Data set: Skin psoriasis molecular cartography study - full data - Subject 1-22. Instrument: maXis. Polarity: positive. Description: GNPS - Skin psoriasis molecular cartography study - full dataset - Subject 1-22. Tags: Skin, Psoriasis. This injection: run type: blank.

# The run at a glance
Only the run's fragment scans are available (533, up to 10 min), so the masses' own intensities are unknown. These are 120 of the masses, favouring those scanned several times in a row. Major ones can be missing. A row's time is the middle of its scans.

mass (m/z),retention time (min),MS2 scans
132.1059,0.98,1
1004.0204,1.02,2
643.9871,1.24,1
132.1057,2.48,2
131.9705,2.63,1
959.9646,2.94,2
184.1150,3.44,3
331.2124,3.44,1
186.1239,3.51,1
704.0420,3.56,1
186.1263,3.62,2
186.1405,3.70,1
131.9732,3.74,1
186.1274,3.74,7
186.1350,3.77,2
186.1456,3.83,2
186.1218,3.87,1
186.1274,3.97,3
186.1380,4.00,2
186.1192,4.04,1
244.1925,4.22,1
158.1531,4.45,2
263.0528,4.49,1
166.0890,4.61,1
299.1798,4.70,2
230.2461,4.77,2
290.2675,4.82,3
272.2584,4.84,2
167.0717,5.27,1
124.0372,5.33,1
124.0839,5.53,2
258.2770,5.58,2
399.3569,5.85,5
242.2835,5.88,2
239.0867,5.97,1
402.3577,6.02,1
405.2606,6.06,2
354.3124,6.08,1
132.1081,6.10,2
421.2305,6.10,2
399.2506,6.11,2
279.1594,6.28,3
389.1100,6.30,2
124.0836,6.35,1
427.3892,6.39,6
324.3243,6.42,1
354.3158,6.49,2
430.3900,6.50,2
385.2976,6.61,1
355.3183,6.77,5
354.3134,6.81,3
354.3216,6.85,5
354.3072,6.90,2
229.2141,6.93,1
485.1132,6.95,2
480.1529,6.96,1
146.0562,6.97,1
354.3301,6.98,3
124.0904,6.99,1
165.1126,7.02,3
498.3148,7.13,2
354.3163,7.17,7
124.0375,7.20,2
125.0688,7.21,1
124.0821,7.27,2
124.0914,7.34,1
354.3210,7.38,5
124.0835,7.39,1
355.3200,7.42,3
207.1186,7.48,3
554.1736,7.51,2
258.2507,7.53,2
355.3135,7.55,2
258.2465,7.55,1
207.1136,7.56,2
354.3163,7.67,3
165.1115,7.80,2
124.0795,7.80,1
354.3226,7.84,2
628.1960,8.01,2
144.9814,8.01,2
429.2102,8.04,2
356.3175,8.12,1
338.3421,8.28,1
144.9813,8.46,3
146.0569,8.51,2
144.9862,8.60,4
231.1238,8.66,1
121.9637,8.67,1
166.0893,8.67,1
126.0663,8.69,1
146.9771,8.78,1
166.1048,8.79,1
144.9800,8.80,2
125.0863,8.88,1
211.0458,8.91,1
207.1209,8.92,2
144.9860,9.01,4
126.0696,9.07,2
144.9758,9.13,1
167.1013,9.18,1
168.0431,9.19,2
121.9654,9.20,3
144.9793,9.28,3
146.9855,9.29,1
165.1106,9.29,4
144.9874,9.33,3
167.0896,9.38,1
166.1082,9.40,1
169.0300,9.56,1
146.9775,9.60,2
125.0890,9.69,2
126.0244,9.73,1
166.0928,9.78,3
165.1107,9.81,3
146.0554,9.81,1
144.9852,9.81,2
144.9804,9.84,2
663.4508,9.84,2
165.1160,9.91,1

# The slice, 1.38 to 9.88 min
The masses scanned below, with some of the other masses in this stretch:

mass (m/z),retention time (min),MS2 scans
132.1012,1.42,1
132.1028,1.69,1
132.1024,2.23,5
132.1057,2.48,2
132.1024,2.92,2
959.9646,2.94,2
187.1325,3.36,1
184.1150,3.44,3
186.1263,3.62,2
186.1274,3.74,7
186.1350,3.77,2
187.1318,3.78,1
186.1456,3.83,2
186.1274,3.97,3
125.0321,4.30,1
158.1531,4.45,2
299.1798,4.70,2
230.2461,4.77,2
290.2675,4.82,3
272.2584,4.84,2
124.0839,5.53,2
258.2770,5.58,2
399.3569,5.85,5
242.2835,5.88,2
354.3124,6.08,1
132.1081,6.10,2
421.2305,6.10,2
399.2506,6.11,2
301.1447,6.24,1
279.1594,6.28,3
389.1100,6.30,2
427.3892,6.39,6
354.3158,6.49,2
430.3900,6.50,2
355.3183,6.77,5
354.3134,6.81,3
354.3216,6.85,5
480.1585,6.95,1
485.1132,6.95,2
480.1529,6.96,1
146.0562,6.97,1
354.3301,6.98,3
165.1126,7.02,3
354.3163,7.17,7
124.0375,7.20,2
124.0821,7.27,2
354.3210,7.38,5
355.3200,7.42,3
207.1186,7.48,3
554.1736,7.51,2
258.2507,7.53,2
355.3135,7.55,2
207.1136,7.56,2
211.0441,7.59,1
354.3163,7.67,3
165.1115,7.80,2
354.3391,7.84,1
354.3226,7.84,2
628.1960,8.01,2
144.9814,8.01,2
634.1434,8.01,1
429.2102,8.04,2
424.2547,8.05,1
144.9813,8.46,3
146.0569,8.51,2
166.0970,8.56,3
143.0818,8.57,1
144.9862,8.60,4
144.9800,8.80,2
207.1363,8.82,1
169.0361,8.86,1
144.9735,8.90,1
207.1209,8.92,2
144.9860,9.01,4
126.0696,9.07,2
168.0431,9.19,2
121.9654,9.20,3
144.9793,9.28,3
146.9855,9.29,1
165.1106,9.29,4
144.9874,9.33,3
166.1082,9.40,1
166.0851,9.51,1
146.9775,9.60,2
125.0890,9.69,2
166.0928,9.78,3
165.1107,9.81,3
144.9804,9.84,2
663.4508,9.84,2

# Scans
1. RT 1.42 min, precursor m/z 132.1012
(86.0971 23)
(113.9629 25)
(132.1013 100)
C6H14NO2+; most likely C6H13NO2 as [M+H]+. No structure assigned.

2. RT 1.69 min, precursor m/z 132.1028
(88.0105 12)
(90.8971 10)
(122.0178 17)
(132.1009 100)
Ion formula probably C6H14NO2+. A better scan would help confirm this.

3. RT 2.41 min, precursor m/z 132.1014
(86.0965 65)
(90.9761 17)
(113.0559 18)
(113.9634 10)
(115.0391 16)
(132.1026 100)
C6H14NO2+; most likely C6H13NO2 as [M+H]+. No structure assigned. (p = 0.94).
Candidates for C6H13NO2 [M+H]+, with the chance of each:
  Isoleucine, CCC(C)C(N)C(=O)O: 0.22
  Leucine, CC(C)CC(N)C(=O)O: 0.05
  other: 0.73
Fragment ions:
  86.0965: C5H12N+ (CH2O2 lost)
  132.1026: C6H14NO2+ precursor

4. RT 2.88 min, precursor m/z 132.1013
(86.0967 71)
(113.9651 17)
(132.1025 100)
C6H14NO2+; most likely C6H13NO2 as [M+H]+. No structure assigned. (p = 0.89). Class: Carboxylic acids and derivatives.
Candidates for C6H13NO2 [M+H]+, with the chance of each:
  Leucine, CC(C)CC(N)C(=O)O: 0.14
  Isoleucine, CCC(C)C(N)C(=O)O: 0.05
  other: 0.81
Fragment ions:
  86.0967: C5H12N+ (CH2O2 lost)
  132.1025: C6H14NO2+ precursor

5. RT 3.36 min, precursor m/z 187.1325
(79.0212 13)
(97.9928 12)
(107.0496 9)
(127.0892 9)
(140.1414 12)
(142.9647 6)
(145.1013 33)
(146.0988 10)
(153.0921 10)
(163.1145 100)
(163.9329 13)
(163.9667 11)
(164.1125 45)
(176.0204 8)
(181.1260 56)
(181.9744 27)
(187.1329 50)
No confident match or formula.

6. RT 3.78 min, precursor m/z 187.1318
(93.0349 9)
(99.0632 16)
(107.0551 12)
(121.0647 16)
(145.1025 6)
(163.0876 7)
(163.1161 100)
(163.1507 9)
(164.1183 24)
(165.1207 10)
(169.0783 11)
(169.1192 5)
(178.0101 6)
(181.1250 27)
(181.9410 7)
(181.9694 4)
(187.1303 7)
Ion formula probably C10H19O3+. A better scan would help confirm this. Much of the strong signal is not assigned to this ion.

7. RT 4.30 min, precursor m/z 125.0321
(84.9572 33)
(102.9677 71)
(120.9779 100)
Ion formula probably C3H6N2NaO2+.

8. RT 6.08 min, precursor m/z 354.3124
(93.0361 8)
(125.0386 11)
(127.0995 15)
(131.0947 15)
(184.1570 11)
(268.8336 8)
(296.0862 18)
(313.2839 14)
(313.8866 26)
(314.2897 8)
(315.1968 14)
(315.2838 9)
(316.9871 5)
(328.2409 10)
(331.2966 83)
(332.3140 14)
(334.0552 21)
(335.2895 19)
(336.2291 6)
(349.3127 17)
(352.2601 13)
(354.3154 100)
Ion formula C23H41NNa+; adduct and structure open. Another ion of the same compound would help confirm this. Much of the strong signal is not assigned to this ion.

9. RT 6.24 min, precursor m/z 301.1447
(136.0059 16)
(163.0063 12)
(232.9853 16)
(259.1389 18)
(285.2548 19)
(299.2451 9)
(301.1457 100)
Ion formula probably C18H21O4+. A better scan would help confirm this.

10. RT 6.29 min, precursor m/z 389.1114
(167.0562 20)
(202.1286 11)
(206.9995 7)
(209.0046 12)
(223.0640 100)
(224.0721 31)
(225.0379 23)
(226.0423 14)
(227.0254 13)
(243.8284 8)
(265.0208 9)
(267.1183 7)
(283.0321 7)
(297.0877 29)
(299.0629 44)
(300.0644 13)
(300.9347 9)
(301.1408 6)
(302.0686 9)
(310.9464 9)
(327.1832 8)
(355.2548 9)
Reads as siloxane background ion. (p = 0.89)

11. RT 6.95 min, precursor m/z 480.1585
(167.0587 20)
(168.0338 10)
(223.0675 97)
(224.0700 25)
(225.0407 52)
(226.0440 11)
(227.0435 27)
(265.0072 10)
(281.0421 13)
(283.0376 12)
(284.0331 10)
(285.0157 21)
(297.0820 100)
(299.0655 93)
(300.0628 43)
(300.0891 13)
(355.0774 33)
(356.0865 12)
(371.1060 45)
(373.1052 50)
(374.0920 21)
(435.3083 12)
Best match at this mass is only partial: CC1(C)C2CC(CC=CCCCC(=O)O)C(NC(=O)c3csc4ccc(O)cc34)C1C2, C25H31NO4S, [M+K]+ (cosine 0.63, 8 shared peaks).

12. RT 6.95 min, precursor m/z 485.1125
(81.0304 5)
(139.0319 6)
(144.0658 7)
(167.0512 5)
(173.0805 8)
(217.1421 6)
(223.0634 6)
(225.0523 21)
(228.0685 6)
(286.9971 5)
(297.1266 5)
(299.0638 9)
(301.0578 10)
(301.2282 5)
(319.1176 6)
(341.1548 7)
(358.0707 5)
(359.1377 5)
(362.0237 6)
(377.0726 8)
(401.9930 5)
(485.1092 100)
Ion formula probably C23H21F3N2NaO3S+. Another ion of the same compound would help confirm this. (p = 0.72).
Fragment ions:
  144.0658: C6H10NO3+
  228.0685: C10H14NO3S+
  341.1548: C22H21FNNa+•
  485.1092: C23H21F3N2NaO3S+ precursor

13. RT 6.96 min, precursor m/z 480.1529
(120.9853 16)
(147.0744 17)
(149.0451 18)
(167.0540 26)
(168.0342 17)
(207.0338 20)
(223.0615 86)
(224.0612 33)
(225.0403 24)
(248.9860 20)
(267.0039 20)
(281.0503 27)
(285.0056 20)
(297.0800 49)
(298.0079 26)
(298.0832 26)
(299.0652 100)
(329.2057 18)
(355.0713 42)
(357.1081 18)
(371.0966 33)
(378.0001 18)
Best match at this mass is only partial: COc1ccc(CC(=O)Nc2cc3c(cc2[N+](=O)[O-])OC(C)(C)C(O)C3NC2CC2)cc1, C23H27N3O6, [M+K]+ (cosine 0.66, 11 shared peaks).

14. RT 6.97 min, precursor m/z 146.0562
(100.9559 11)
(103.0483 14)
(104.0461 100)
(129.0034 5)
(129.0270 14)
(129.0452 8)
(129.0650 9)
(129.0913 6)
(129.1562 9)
C4H8N3O3+; most likely C4H7N3O3 as [M+H]+. No structure assigned. (p = 0.86)

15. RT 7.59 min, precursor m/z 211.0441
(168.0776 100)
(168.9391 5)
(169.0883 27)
Ion formula probably C6H11O8+. Much of the strong signal is not assigned to this ion.

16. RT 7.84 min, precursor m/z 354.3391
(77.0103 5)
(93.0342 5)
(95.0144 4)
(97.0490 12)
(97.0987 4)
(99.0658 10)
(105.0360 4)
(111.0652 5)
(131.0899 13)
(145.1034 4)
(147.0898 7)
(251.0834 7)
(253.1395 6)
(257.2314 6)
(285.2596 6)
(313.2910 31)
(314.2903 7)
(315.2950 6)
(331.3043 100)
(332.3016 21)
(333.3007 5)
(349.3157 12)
Ion formula probably C22H44NO2+. A better scan would help confirm this. Much of the strong signal is not assigned to this ion.

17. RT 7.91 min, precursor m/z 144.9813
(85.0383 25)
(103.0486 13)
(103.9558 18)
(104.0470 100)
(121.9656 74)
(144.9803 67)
Ion formula probably C2H7ClO3P+. Much of the strong signal is not assigned to this ion.

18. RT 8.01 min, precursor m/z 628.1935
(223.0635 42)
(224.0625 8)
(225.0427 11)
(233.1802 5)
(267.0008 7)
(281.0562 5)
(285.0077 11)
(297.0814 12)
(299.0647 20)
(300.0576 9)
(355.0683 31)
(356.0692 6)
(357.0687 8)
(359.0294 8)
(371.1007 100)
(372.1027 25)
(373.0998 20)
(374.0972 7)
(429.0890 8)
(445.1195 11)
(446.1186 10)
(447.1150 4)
Reads as siloxane background ion. (p = 0.95)

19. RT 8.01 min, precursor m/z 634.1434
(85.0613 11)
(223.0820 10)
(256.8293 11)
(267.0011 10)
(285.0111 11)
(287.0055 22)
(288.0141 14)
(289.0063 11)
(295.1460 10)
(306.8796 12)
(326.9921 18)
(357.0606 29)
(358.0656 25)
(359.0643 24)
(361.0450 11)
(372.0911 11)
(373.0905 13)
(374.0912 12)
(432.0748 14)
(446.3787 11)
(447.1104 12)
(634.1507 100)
Candidate ion formulas, none certain: C28H28NO16+ 0.17.

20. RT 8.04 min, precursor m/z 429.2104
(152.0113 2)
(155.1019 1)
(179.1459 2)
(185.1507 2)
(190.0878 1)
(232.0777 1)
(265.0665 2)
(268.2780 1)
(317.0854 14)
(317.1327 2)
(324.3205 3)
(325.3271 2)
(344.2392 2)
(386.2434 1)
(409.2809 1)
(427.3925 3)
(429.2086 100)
Ion formula probably C20H38NaO4S2+. Another ion of the same compound would help confirm this.

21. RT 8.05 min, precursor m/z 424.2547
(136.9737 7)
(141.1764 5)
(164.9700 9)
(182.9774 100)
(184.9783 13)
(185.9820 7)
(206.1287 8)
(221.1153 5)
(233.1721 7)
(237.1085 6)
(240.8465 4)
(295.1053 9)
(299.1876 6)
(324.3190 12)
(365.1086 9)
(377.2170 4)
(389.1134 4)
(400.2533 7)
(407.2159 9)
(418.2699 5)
Ion formula probably C20H42NO4S2+. Another ion of the same compound would help confirm this. (p = 0.61).
Fragment ions:
  136.9737: C3H5O2S2+
  182.9774: C4H7O4S2+
  221.1153: C13H17O3+
  299.1876: C17H31S2+
  377.2170: C19H37O3S2+ (CH5NO lost)

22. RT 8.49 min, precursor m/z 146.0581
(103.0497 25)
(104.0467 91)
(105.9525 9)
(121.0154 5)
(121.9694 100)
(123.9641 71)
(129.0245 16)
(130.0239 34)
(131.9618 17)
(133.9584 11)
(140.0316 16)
Precursor loses C2H2O to 104.0467.

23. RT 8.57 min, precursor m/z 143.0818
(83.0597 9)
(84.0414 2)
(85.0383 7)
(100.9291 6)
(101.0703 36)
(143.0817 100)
C6H11N2O2+; most likely C6H10N2O2 as [M+H]+. No structure assigned. (p = 0.91).
Fragment ions:
  83.0597: C4H7N2+ (C2H4O2 lost)
  85.0383: C3H5N2O+ (C3H6O lost)
  101.0703: C4H9N2O+ (C2H2O lost)
  143.0817: C6H11N2O2+ precursor

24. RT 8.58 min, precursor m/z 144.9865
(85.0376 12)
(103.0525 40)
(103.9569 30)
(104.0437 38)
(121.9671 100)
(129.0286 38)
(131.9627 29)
Reads as inorganic or metal-containing ion. A better scan would help confirm this. (p = 0.59)

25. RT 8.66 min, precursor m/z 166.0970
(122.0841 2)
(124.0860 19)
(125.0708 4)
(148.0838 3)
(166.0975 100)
C8H12N3O+; most likely C8H11N3O as [M+H]+. No structure assigned. (p = 0.94).
Candidates for C8H11N3O [M+H]+, with the chance of each:
  CC(=O)Nc1cc(C)cc(N)n1 (in silico): 0.07
  CC(=O)Nc1nc(N)ccc1C (in silico): 0.05
  CC(=O)Nc1ccc(C)c(N)n1 (in silico): 0.04
  other: 0.84
Fragment ions:
  122.0841: C7H10N2+•
  124.0860: C6H10N3+ (C2H2O lost)
  125.0708: C6H9N2O+ (C2H3N lost)
  166.0975: C8H12N3O+ precursor

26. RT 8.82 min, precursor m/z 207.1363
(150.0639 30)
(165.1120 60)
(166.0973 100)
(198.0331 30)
Ion formula probably C9H15N6+. (p = 0.69).
Candidates for C9H14N6 [M+H]+, with the chance of each:
  2-N,2-N-bis(prop-2-enyl)-1,3,5-triazine-2,4,6-triamine, C=CCN(CC=C)c1nc(N)nc(N)n1: 0.30
  other: 0.70
Fragment ions:
  166.0973: C6H10N6+•

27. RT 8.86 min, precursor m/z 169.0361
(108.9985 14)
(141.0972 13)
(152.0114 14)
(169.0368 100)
Ion formula probably C5H5N4O3+.

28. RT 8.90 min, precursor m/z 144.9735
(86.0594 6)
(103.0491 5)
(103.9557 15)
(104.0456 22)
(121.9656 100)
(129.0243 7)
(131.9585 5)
Reads as inorganic or metal-containing ion. (p = 0.80)

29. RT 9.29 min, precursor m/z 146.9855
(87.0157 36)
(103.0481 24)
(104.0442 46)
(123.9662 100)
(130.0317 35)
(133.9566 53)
Reads as inorganic or metal-containing ion. (p = 0.80)

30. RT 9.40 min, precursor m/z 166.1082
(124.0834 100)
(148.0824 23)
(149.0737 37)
Ion formula probably C7H12N5+. A better scan would help confirm this.

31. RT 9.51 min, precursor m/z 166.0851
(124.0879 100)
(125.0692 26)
Ion formula probably C9H12NO2+. A better scan would help confirm this. (p = 0.88)

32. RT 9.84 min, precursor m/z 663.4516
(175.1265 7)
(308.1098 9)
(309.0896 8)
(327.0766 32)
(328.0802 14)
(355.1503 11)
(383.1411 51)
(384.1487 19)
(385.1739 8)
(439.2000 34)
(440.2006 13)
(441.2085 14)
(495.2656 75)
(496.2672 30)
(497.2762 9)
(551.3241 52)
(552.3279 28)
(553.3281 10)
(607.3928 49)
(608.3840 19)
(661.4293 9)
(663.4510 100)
[M+H]+ of C42H63O4P. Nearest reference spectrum Tris(2,4-di-tert-butylphenyl)phosphate, CC(C)(C)c1ccc(OP(=O)(Oc2ccc(C(C)(C)C)cc2C(C)(C)C)Oc2ccc(C(C)(C)C)cc2C(C)(C)C)c(C(C)(C)C)c1; the fit is partial, so an isomer is as likely.
Fragment ions:
  327.0766: C18H16O4P+
  383.1411: C22H24O4P+
  384.1487: C22H25O4P+•
  439.2000: C26H32O4P+
  495.2656: C30H40O4P+
  551.3241: C34H48O4P+
  607.3928: C38H56O4P+ (C4H8 lost)
  663.4510: C42H64O4P+ precursor

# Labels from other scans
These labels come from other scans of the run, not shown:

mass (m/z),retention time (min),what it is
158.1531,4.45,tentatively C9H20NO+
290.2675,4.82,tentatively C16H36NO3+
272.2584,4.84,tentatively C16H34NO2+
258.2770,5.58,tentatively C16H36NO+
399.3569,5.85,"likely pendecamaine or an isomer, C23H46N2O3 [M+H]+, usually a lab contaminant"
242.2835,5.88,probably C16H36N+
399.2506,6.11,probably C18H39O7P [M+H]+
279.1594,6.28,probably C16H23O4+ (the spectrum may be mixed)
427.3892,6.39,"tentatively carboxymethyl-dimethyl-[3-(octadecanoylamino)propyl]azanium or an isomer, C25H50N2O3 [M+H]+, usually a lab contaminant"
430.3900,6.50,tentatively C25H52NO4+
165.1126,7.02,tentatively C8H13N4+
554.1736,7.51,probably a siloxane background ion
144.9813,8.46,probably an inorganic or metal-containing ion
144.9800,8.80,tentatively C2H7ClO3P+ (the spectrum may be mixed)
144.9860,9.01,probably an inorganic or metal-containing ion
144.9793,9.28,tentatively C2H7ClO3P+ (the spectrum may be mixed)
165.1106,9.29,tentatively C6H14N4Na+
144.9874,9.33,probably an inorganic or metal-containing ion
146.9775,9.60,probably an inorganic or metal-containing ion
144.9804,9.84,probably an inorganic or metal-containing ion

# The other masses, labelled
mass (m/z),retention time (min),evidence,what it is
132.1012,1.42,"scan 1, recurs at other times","probably C6H13NO2 [M+H]+ (perhaps background, or a peak's tail)"
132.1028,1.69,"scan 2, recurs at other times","tentatively C6H14NO2+ (perhaps background, or a peak's tail)"
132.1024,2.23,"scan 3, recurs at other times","probably C6H13NO2 [M+H]+ (perhaps background, or a peak's tail)"
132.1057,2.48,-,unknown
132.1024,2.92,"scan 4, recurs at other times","probably C6H13NO2 [M+H]+ (perhaps background, or a peak's tail)"
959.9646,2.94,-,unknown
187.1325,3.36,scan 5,unknown
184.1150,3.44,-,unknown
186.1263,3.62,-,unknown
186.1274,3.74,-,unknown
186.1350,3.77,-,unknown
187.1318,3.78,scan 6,tentatively C10H19O3+ (the spectrum may be mixed)
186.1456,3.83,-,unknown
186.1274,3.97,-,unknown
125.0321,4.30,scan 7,tentatively C3H6N2NaO2+
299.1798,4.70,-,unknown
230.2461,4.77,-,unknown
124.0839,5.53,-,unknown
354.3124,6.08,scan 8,probably C23H41NNa+ (the spectrum may be mixed)
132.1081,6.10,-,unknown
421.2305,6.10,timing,probably [M+Na]+ of the molecule that gives 399.2506 (C18H39O7P)
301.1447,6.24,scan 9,tentatively C18H21O4+
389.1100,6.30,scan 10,probably a siloxane background ion
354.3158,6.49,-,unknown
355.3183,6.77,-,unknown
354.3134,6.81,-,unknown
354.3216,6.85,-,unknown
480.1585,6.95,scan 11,unknown
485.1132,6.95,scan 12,tentatively C23H21F3N2NaO3S+
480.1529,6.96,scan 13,unknown
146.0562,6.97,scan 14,probably C4H7N3O3 [M+H]+
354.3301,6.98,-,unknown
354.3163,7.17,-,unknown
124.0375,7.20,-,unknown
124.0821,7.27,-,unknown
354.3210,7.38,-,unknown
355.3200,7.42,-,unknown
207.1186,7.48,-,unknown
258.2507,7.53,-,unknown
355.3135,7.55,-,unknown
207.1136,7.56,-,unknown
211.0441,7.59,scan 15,tentatively C6H11O8+ (the spectrum may be mixed)
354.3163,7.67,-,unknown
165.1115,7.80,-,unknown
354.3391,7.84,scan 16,tentatively C22H44NO2+ (the spectrum may be mixed)
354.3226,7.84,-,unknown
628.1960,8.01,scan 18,probably a siloxane background ion
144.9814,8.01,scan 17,tentatively C2H7ClO3P+ (the spectrum may be mixed)
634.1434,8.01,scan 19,unknown
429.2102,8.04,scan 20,tentatively C20H38NaO4S2+
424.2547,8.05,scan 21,tentatively C20H42NO4S2+
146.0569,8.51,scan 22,unknown
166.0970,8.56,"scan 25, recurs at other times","probably C8H11N3O [M+H]+ (perhaps background, or a peak's tail)"
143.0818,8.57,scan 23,probably C6H10N2O2 [M+H]+
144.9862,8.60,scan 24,probably an inorganic or metal-containing ion
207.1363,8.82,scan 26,tentatively C9H15N6+
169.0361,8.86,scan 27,tentatively C5H5N4O3+
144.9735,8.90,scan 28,probably an inorganic or metal-containing ion
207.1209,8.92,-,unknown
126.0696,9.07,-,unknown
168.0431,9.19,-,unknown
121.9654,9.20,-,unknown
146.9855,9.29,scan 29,probably an inorganic or metal-containing ion
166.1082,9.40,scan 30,tentatively C7H12N5+
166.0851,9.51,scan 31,tentatively C9H12NO2+
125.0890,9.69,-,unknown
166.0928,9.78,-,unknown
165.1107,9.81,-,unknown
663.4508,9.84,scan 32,"tentatively Tris(2,4-di-tert-butylphenyl)phosphate or an isomer, C42H63O4P [M+H]+, usually a lab contaminant"

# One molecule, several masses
- At 6.11 min, 2 masses probably come from one molecule, C18H39O7P: 399.2506 [M+H]+ and 421.2305 [M+Na]+.